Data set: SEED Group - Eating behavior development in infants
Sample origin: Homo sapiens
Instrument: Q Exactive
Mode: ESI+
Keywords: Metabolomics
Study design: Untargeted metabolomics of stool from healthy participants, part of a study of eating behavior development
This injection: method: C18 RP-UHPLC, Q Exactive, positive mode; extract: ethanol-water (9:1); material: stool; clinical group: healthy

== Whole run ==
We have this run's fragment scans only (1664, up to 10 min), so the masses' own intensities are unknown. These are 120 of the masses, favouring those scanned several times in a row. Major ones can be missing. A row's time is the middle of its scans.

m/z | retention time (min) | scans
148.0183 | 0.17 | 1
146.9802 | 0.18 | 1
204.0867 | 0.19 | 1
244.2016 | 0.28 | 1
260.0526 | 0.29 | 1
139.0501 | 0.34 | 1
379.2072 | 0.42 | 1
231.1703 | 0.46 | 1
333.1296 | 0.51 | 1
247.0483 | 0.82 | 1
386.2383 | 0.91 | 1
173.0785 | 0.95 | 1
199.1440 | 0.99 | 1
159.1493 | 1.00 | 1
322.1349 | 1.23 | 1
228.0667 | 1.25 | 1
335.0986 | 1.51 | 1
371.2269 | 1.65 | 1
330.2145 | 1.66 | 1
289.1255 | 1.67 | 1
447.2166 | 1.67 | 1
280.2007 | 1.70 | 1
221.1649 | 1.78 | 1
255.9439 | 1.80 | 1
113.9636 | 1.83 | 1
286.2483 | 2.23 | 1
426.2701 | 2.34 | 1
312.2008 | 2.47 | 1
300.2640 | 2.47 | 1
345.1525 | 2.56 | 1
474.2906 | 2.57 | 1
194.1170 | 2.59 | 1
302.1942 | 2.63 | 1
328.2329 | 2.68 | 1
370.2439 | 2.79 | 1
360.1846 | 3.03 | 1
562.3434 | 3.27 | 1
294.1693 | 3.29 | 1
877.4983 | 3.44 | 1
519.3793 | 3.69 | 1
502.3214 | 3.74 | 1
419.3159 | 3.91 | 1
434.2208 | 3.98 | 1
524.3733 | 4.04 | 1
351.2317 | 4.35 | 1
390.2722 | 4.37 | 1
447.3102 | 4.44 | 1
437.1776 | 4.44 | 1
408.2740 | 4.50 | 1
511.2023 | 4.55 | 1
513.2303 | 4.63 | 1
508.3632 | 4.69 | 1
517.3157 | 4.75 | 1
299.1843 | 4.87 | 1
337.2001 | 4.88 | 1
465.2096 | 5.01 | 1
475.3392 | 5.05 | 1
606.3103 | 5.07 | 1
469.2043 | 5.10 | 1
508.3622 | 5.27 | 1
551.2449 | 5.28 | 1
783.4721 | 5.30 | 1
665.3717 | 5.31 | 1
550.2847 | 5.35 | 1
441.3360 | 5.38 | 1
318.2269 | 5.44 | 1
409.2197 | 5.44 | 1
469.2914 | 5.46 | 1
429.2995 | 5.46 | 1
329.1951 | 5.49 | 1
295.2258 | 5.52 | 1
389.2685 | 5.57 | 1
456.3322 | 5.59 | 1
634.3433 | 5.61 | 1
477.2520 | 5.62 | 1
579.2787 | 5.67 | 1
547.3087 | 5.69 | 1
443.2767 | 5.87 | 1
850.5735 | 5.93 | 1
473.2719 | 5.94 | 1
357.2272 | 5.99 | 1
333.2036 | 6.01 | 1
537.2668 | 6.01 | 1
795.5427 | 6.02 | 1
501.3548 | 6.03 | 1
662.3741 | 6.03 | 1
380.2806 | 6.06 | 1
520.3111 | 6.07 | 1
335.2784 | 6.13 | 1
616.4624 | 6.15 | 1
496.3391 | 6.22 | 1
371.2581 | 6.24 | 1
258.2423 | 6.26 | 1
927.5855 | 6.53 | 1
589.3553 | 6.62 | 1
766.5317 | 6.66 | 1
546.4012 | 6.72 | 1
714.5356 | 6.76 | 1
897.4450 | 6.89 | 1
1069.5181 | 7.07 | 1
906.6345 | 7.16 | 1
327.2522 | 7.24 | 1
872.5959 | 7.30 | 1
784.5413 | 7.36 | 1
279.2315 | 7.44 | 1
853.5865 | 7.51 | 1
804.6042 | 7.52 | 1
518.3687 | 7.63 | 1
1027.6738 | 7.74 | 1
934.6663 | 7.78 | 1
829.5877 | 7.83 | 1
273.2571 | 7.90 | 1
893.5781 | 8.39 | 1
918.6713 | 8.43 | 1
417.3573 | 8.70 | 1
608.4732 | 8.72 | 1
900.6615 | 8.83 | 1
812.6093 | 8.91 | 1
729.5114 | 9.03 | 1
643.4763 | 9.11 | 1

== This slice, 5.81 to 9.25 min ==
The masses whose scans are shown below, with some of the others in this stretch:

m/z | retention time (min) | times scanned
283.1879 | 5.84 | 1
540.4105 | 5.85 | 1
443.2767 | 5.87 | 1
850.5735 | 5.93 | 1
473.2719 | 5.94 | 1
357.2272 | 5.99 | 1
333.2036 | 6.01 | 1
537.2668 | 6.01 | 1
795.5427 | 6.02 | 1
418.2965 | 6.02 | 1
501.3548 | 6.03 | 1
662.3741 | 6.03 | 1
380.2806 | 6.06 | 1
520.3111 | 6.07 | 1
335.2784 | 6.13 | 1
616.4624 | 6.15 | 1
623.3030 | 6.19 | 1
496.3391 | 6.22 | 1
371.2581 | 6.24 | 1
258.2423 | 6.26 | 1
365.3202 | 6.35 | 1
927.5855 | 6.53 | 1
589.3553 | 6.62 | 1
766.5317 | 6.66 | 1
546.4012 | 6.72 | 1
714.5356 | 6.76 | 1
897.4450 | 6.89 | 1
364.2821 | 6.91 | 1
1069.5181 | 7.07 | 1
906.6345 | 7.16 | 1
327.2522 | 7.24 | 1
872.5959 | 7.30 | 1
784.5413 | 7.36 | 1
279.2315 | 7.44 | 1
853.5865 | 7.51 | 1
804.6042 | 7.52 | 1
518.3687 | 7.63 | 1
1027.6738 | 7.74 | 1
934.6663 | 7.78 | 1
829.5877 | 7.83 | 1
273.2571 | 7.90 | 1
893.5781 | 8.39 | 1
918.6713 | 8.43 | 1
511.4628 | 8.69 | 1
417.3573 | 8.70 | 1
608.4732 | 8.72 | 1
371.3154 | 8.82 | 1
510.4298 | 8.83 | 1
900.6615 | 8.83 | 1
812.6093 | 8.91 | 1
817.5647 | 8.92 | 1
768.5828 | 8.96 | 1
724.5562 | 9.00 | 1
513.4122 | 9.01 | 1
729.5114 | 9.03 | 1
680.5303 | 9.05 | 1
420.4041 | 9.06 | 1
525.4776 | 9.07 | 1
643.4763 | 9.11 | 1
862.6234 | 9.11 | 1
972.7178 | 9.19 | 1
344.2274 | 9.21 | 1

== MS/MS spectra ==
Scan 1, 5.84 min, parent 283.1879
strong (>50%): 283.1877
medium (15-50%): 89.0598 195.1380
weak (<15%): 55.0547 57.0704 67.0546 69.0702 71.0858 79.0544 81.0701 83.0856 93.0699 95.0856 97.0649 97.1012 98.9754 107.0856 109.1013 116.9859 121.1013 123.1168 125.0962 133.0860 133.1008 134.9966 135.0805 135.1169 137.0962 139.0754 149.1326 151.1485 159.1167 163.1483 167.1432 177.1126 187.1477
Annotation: Ion C14H28NaO4+, likely [M+Na]+ of C14H28O4; structure open.
Peaks:
- 55.0547 = C4H7+
- 57.0704 = C4H9+
- 67.0546 = C5H7+
- 69.0702 = C5H9+
- 71.0858 = C5H11+
- 79.0544 = C6H7+
- 81.0701 = C6H9+
- 83.0856 = C6H11+
- 93.0699 = C7H9+
- 95.0856 = C7H11+
- 97.0649 = C6H9O+
- 97.1012 = C7H13+
- 107.0856 = C8H11+
- 109.1013 = C8H13+
- 121.1013 = C9H13+
- 123.1168 = C9H15+
- 125.0962 = C8H13O+
- 135.0805 = C9H11O+
- 135.1169 = C10H15+
- 137.0962 = C9H13O+
- 139.0754 = C8H11O2+
- 149.1326 = C11H17+
- 151.1485 = C11H19+
- 159.1167 = C12H15+
- 163.1483 = C12H19+
- 167.1432 = C11H19O+
- 187.1477 = C14H19+
- 195.1380 = C12H19O2+
- 283.1877 = C14H28NaO4+ (precursor)

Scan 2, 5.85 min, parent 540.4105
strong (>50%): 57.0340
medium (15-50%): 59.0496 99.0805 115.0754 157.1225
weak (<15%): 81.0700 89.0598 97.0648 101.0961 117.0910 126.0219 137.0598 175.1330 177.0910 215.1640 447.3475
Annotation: Ion C27H58NO9+, likely [M+NH4]+ of C27H54O9; structure open. Likely class: Organooxygen compounds.
Peaks:
- 57.0340 = C3H5O+
- 59.0496 = C3H7O+
- 81.0700 = C6H9+
- 99.0805 = C6H11O+
- 101.0961 = C6H13O+
- 115.0754 = C6H11O2+
- 117.0910 = C6H13O2+
- 157.1225 = C9H17O2+
- 177.0910 = C11H13O2+
Possible structures for C27H54O9 [M+NH4]+ (probability):
- C=CCOCC(C)OCC(C)OCC(C)OCC(C)OCC(C)OCC(C)OCC(C)OCC(C)O (in silico) 0.19
- C=CCOC(C)COC(C)COC(C)COC(C)COC(C)COC(C)COC(C)COC(C)CO (in silico) 0.03
- none of these 0.78

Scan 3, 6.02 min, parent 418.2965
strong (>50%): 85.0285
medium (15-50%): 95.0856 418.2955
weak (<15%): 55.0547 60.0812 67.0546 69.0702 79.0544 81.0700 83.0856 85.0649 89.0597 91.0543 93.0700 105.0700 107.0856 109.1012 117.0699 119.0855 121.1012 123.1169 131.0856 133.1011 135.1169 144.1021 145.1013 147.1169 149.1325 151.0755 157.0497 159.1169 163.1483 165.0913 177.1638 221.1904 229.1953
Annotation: Tentatively the lipid CAR 18:5 (C25H39NO4, [M+H]+).
Peaks:
- 60.0812 = C3H10N+
- 67.0546 = C5H7+
- 69.0702 = C5H9+
- 79.0544 = C6H7+
- 81.0700 = C6H9+
- 83.0856 = C6H11+
- 85.0285 = C4H5O2+
- 91.0543 = C7H7+
- 93.0700 = C7H9+
- 95.0856 = C7H11+
- 105.0700 = C8H9+
- 107.0856 = C8H11+
- 109.1012 = C8H13+
- 117.0699 = C9H9+
- 119.0855 = C9H11+
- 121.1012 = C9H13+
- 123.1169 = C9H15+
- 131.0856 = C10H11+
- 135.1169 = C10H15+
- 144.1021 = C7H14NO2+
- 145.1013 = C11H13+
- 151.0755 = C9H11O2+
- 157.0497 = C7H9O4+
- 159.1169 = C12H15+
- 165.0913 = C10H13O2+
- 221.1904 = C15H25O+
- 229.1953 = C17H25+
- 418.2955 = C25H40NO4+ (precursor)

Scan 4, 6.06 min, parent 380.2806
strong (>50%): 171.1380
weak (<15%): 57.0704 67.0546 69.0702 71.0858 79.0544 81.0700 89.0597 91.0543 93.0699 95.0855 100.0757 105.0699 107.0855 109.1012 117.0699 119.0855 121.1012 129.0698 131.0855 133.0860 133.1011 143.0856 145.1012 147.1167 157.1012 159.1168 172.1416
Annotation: Tentative composition C22H38NO4+.
Peaks:
- 57.0704 = C4H9+
- 67.0546 = C5H7+
- 69.0702 = C5H9+
- 79.0544 = C6H7+
- 81.0700 = C6H9+
- 91.0543 = C7H7+
- 93.0699 = C7H9+
- 95.0855 = C7H11+
- 100.0757 = C5H10NO+
- 105.0699 = C8H9+
- 107.0855 = C8H11+
- 109.1012 = C8H13+
- 117.0699 = C9H9+
- 119.0855 = C9H11+
- 121.1012 = C9H13+
- 129.0698 = C10H9+
- 131.0855 = C10H11+
- 145.1012 = C11H13+
- 171.1380 = C10H19O2+

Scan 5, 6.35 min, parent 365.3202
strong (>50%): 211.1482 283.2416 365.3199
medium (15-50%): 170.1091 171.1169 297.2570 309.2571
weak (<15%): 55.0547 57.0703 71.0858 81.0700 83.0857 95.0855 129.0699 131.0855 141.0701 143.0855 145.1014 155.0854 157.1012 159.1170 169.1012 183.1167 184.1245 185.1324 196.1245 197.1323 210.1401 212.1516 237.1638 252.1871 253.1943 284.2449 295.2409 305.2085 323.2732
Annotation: Tentative composition C27H41+.
Peaks:
- 81.0700 = C6H9+
- 83.0857 = C6H11+
- 95.0855 = C7H11+
- 129.0699 = C10H9+
- 131.0855 = C10H11+
- 143.0855 = C11H11+
- 145.1014 = C11H13+
- 155.0854 = C12H11+
- 157.1012 = C12H13+
- 169.1012 = C13H13+
- 170.1091 = C13H14+•
- 171.1169 = C13H15+
- 183.1167 = C14H15+
- 196.1245 = C15H16+•
- 197.1323 = C15H17+
- 211.1482 = C16H19+
- 237.1638 = C18H21+
- 252.1871 = C19H24+•
- 253.1943 = C19H25+
- 283.2416 = C21H31+
- 297.2570 = C22H33+
- 309.2571 = C23H33+
- 323.2732 = C24H35+
- 365.3199 = C27H41+ (precursor)
Possible structures (probability):
- Cc1cc2c(c3c1C(C(C)CCCC(C)C)CC3)CCC1CC(O)CCC21C as [M+H-H2O]+ 0.09
- Cc1c2c(cc3c1CCC1(C)C3CCC1C(C)CCCC(C)C)C=CCC2 as [M+H]+ 0.05
- none of these 0.86

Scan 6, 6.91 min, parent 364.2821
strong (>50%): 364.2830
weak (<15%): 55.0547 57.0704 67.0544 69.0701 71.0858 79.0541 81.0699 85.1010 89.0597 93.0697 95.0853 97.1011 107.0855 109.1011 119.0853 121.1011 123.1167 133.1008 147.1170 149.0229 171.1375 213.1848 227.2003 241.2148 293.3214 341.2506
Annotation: By mass alone: 147.1170 C11H15+, 123.1167 C9H15+, 121.1011 C9H13+, 119.0853 C9H11+, 109.1011 C8H13+, 107.0855 C8H11+, 97.1011 C7H13+, 95.0853 C7H11+, 93.0697 C7H9+, 89.0597 C4H9O2+, 85.1010 C6H13+, 81.0699 C6H9+, 79.0541 C6H7+, 71.0858 C5H11+, 69.0701 C5H9+, 67.0544 C5H7+, 57.0704 C4H9+, 55.0547 C4H7+. Formula: undetermined. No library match.

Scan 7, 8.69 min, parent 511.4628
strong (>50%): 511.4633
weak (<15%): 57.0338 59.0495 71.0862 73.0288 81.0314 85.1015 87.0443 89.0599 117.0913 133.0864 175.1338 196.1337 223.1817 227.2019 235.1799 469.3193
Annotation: By mass alone: 117.0913 C6H13O2+, 89.0599 C4H9O2+, 87.0443 C4H7O2+, 73.0288 C3H5O2+, 71.0862 C5H11+, 59.0495 C3H7O+, 57.0338 C3H5O+. Ranked ion formulas (unconfirmed): C34H59N2O+, score 0.26. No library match.

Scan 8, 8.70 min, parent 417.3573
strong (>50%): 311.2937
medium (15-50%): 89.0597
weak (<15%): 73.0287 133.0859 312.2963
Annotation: Ion C24H49O5+, likely [M+H]+ of C24H48O5; structure open. Likely class: Fatty Acyls.
Peaks:
- 311.2937 = C20H39O2+
Possible structures for C24H48O5 [M+H]+ (probability):
- 2-[2-(2-hydroxyethoxy)ethoxy]ethyl octadecanoate, CCCCCCCCCCCCCCCCCC(=O)OCCOCCOCCO 0.50
- 2-[2-(2-hydroxyethoxy)ethoxy]ethyl 16-methylheptadecanoate, CC(C)CCCCCCCCCCCCCCC(=O)OCCOCCOCCO 0.19
- none of these 0.31

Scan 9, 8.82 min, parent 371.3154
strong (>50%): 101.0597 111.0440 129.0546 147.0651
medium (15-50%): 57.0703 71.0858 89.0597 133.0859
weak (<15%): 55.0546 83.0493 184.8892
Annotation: Level 3: C22H42O4 | [M+H]+ | Di(2-ethylhexyl) adipate or isomer | CCCCC(CC)COC(=O)CCCCC(=O)OCC(CC)CCCC. Class: Lipids and lipid-like molecules > Fatty Acyls.
Peaks:
- 55.0546 = C4H7+
- 57.0703 = C4H9+
- 71.0858 = C5H11+
- 83.0493 = C5H7O+
- 101.0597 = C5H9O2+
- 111.0440 = C6H7O2+
- 129.0546 = C6H9O3+
- 147.0651 = C6H11O4+

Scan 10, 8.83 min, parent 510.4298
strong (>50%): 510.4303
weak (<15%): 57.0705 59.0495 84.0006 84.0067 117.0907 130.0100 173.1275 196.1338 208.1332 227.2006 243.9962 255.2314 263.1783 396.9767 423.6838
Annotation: Level 4: C34H56NO2+.
Peaks:
- 57.0705 = C4H9+
- 59.0495 = C3H7O+
- 117.0907 = C6H13O2+
- 196.1338 = C11H18NO2+
- 208.1332 = C12H18NO2+
- 227.2006 = C14H27O2+
- 255.2314 = C16H31O2+
- 263.1783 = C20H23+
- 510.4303 = C34H56NO2+ (precursor)

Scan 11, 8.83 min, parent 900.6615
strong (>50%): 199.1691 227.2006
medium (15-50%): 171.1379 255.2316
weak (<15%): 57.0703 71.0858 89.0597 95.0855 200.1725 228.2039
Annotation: Ion C46H94NO15+, likely [M+NH4]+ of C46H90O15; structure open. Likely class: Glycerolipids.
Peaks:
- 171.1379 = C10H19O2+
- 199.1691 = C12H23O2+
- 227.2006 = C14H27O2+
- 255.2316 = C16H31O2+
Possible structures for C46H90O15 [M+NH4]+ (probability):
- CCCCCCCCCCCC(=O)OCCOCCOCCOCCOCCOCCOCCOCCOCCOCCOCCOCCOC(=O)CCCCCCCCC 0.48
- CCCCCCCCCCCCCC(=O)OCCOCCOCCOCCOCCOCCOCCOCCOCCOCCOCCOCCOC(=O)CCCCCCC (in silico) 0.08
- none of these 0.44

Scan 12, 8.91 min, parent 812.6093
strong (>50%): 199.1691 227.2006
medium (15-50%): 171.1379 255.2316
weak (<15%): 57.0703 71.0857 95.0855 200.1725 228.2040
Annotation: Ion C42H86NO13+, likely [M+NH4]+ of C42H82O13; structure open.
Peaks:
- 57.0703 = C4H9+
- 171.1379 = C10H19O2+
- 199.1691 = C12H23O2+
- 227.2006 = C14H27O2+
- 255.2316 = C16H31O2+
Possible structures for C42H82O13 [M+NH4]+ (probability):
- CCCCCCCCCCCC(=O)OCCOCCOCCOCCOCCOCCOCCOCCOCCOCCOC(=O)CCCCCCCCC 0.32
- CCCCCCCCCCCCCC(=O)OCCOCCOCCOCCOCCOCCOCCOCCOCCOCCOC(=O)CCCCCCC (in silico) 0.09
- none of these 0.59

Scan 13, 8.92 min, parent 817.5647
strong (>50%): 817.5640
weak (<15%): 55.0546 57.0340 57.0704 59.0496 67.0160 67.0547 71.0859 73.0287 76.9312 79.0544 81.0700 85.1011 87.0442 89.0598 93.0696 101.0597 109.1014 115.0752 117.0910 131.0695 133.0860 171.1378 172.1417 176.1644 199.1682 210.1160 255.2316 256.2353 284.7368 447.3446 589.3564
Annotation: Appears at about the same time as scan 12, and together they fit one molecule, C42H82O13, as [M+NH4]+ there and [M+Na]+ here. Tentatively CCCCCCCCCCCC(=O)OCCOCCOCCOCCOCCOCCOCCOCCOCCOCCOC(=O)CCCCCCCCC or a related isomer (C42H82O13, [M+Na]+). This scan alone may not settle the call.
Peaks:
- 55.0546 = C4H7+
- 57.0340 = C3H5O+
- 57.0704 = C4H9+
- 59.0496 = C3H7O+
- 67.0160 = C2H4NaO+
- 67.0547 = C5H7+
- 71.0859 = C5H11+
- 73.0287 = C3H5O2+
- 79.0544 = C6H7+
- 81.0700 = C6H9+
- 85.1011 = C6H13+
- 87.0442 = C4H7O2+
- 89.0598 = C4H9O2+
- 93.0696 = C7H9+
- 101.0597 = C5H9O2+
- 109.1014 = C8H13+
- 115.0752 = C6H11O2+
- 117.0910 = C6H13O2+
- 131.0695 = C6H11O3+
- 171.1378 = C10H19O2+
- 199.1682 = C12H23O2+
- 255.2316 = C16H31O2+
- 589.3564 = C28H54NaO11+
- 817.5640 = C42H82NaO13+ (precursor)

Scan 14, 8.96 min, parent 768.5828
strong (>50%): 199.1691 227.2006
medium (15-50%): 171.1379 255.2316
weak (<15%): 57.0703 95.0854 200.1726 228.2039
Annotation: Ion C40H82NO12+, likely [M+NH4]+ of C40H78O12; structure open. Likely class: Glycerolipids.
Peaks:
- 57.0703 = C4H9+
- 171.1379 = C10H19O2+
- 199.1691 = C12H23O2+
- 227.2006 = C14H27O2+
- 255.2316 = C16H31O2+
Possible structures for C40H78O12 [M+NH4]+ (probability):
- CCCCCCCCCCCC(=O)OCCOCCOCCOCCOCCOCCOCCOCCOCCOC(=O)CCCCCCCCC 0.44
- CCCCCCCCCCCCCC(=O)OCCOCCOCCOCCOCCOCCOCCOCCOCCOC(=O)CCCCCCC (in silico) 0.08
- none of these 0.48

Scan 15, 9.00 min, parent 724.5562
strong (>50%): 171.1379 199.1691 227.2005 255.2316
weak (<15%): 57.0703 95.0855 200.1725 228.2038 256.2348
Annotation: Ion C38H78NO11+, likely [M+NH4]+ of C38H74O11; structure open. Likely class: Glycerolipids.
Peaks:
- 57.0703 = C4H9+
- 171.1379 = C10H19O2+
- 199.1691 = C12H23O2+
- 227.2005 = C14H27O2+
- 255.2316 = C16H31O2+
Possible structures for C38H74O11 [M+NH4]+ (probability):
- CCCCCCCCCCCC(=O)OCCOCCOCCOCCOCCOCCOCCOCCOC(=O)CCCCCCCCC 0.48
- CCCCCCCCCCCCCC(=O)OCCOCCOCCOCCOCCOCCOCCOCCOC(=O)CCCCCCC (in silico) 0.06
- none of these 0.46

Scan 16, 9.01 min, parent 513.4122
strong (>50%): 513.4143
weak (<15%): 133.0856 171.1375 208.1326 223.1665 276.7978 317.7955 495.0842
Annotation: Composition C28H58NaO6+; not identified further. Another ion of the same compound would help confirm this.

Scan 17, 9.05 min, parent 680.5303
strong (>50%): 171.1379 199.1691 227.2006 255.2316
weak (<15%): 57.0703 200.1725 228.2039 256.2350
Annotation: Ion C36H74NO10+, likely [M+NH4]+ of C36H70O10; structure open. Likely class: Fatty Acyls.
Peaks:
- 57.0703 = C4H9+
- 171.1379 = C10H19O2+
- 199.1691 = C12H23O2+
- 227.2006 = C14H27O2+
- 255.2316 = C16H31O2+
Possible structures for C36H70O10 [M+NH4]+ (probability):
- CCCCCCCCCCCC(=O)OCCOCCOCCOCCOCCOCCOCCOC(=O)CCCCCCCCC 0.50
- CCCCCCCCCCCCCC(=O)OCCOCCOCCOCCOCCOCCOCCOC(=O)CCCCCCC (in silico) 0.06
- none of these 0.44

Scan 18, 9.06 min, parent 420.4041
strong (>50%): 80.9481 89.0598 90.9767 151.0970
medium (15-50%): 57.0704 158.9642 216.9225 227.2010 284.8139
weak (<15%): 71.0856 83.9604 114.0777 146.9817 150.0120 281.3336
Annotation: Ion C24H54NO4+, likely [M+NH4]+ of C24H50O4; structure open. Likely class: Organooxygen compounds.
Peaks:
- 57.0704 = C4H9+
- 71.0856 = C5H11+
- 151.0970 = C6H15O4+
- 227.2010 = C14H27O2+
Possible structures for C24H50O4 [M+NH4]+ (probability):
- 2-[2-(2-octadecoxyethoxy)ethoxy]ethanol, CCCCCCCCCCCCCCCCCCOCCOCCOCCO 0.46
- none of these 0.54

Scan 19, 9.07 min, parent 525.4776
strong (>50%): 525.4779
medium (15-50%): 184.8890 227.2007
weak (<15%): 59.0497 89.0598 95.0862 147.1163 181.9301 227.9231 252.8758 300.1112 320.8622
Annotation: By mass alone: 147.1163 C11H15+, 95.0862 C7H11+, 89.0598 C4H9O2+, 59.0497 C3H7O+. Formula: undetermined. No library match.

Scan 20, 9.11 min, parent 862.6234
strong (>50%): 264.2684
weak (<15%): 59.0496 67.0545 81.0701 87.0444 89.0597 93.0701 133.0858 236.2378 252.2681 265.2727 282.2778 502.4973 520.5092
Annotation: Ion C46H88NO13+, likely [M+H]+ of C46H87NO13; structure open. Likely class: Sphingolipids.
Peaks:
- 59.0496 = C3H7O+
- 81.0701 = C6H9+
- 236.2378 = C16H30N+
- 252.2681 = C17H34N+
- 264.2684 = C18H34N+
- 282.2778 = C18H36NO+
- 520.5092 = C34H66NO2+

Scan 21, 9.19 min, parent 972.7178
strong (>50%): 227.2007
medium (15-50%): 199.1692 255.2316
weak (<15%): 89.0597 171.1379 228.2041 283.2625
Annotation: Ion C50H102NO16+, likely [M+NH4]+ of C50H98O16; structure open. Likely class: Glycerolipids.
Peaks:
- 199.1692 = C12H23O2+
- 227.2007 = C14H27O2+
- 255.2316 = C16H31O2+

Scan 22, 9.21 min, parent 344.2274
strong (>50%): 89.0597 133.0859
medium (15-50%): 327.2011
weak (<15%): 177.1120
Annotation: Best structure, with high confidence: heptaethylene glycol, OCCOCCOCCOCCOCCOCCOCCO (C14H30O8, [M+NH4]+). Likely class: Organooxygen compounds.
Peaks:
- 89.0597 = C4H9O2+ from *CCOCCO
- 177.1120 = C8H17O4+ from *CCOCCOCCOCCO
- 327.2011 = C14H31O8+
Possible structures for C14H30O8 [M+NH4]+ (probability):
- heptaethylene glycol, OCCOCCOCCOCCOCCOCCOCCO 0.96
- none of these 0.04

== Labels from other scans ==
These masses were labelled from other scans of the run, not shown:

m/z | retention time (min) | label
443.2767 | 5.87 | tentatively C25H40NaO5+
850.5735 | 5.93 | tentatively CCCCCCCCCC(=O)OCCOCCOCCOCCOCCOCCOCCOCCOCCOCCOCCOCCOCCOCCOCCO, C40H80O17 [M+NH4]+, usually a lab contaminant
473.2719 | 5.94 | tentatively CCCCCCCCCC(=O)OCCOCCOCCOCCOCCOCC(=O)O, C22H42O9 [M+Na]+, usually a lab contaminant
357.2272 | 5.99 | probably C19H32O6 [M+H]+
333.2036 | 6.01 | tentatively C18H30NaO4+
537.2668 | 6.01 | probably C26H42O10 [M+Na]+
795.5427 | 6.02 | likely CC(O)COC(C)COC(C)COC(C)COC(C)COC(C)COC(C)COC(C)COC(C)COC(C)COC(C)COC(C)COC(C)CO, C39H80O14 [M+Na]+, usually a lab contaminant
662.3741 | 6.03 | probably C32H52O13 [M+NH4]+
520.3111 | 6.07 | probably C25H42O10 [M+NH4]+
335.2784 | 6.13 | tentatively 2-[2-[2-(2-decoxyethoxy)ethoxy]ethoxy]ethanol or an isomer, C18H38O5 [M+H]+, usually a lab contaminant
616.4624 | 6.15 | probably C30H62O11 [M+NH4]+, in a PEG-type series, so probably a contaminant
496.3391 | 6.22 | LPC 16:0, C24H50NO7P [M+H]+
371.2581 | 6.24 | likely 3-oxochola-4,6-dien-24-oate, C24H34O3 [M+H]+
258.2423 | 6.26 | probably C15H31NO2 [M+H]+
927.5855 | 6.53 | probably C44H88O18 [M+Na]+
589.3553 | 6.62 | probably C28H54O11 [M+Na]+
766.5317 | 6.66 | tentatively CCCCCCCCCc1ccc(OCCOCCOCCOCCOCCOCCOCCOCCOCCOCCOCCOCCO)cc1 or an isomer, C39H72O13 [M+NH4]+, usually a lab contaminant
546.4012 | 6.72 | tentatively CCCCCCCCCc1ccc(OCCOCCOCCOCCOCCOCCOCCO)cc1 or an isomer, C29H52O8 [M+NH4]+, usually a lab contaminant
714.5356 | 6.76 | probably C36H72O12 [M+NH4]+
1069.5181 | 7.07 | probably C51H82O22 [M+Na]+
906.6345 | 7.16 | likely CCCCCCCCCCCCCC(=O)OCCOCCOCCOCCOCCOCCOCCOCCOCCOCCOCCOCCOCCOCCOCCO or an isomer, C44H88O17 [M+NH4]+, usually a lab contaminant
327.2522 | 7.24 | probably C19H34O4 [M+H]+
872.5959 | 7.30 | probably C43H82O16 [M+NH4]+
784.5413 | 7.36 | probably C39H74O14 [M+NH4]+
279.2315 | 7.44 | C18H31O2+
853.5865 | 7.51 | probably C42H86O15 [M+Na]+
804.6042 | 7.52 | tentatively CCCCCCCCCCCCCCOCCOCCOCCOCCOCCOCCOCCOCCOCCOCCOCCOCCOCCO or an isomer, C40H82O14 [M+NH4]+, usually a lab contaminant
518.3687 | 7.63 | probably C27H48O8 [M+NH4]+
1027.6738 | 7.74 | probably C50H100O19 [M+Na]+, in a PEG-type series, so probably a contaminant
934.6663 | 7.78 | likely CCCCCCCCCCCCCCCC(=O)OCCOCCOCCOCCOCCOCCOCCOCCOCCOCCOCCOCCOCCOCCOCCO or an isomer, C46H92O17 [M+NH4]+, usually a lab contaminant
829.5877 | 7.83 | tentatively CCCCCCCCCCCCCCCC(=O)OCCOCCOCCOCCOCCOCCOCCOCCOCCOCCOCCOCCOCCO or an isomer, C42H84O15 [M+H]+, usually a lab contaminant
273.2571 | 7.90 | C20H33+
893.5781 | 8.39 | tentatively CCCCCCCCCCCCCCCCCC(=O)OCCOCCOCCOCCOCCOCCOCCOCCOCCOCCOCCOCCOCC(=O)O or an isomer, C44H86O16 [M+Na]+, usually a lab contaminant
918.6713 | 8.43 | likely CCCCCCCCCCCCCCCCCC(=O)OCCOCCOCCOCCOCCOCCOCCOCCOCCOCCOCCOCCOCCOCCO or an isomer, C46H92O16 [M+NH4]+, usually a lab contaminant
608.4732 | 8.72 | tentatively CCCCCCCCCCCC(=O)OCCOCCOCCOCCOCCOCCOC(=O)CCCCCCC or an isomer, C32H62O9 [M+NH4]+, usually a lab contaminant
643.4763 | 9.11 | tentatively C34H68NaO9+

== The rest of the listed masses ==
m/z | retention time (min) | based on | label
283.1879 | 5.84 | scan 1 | probably C14H28O4 [M+Na]+
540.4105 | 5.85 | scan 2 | probably C27H54O9 [M+NH4]+
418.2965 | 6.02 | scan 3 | tentatively CAR 18:5, C25H39NO4 [M+H]+
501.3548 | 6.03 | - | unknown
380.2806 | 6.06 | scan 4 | tentatively C22H38NO4+
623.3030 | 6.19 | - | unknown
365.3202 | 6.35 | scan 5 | tentatively C27H41+
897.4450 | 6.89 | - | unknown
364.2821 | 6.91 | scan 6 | unknown
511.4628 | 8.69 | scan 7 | unknown
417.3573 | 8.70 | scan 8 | probably C24H48O5 [M+H]+
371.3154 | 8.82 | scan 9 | tentatively Di(2-ethylhexyl) adipate or an isomer, C22H42O4 [M+H]+, usually a lab contaminant
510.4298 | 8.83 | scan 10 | C34H56NO2+
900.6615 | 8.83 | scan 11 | probably C46H90O15 [M+NH4]+
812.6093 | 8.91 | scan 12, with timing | probably [M+NH4]+ of the molecule that gives 817.5647 (C42H82O13), usually a lab contaminant
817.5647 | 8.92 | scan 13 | tentatively CCCCCCCCCCCC(=O)OCCOCCOCCOCCOCCOCCOCCOCCOCCOCCOC(=O)CCCCCCCCC or an isomer, C42H82O13 [M+Na]+, usually a lab contaminant
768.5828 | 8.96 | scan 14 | probably C40H78O12 [M+NH4]+
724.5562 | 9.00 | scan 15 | probably C38H74O11 [M+NH4]+
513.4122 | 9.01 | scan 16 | probably C28H58NaO6+
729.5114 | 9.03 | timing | probably [M+Na]+ of the molecule that gives 724.5562 (C38H74O11)
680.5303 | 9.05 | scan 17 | probably C36H70O10 [M+NH4]+
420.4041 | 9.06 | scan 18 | probably C24H50O4 [M+NH4]+
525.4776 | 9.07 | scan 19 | unknown
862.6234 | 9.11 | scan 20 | probably C46H87NO13 [M+H]+
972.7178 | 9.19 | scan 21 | probably C50H98O16 [M+NH4]+
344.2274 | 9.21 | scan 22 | heptaethylene glycol, C14H30O8 [M+NH4]+, usually a lab contaminant

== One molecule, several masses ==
- At 8.92 min, 2 masses probably come from one molecule, tentatively CCCCCCCCCCCC(=O)OCCOCCOCCOCCOCCOCCOCCOCCOCCOCCOC(=O)CCCCCCCCC or an isomer (C42H82O13), usually a lab contaminant: 817.5647 [M+Na]+ and 812.6093 [M+NH4]+.
- At 9.00 min, 2 masses probably come from one molecule, C38H74O11: 724.5562 [M+NH4]+ and 729.5114 [M+Na]+.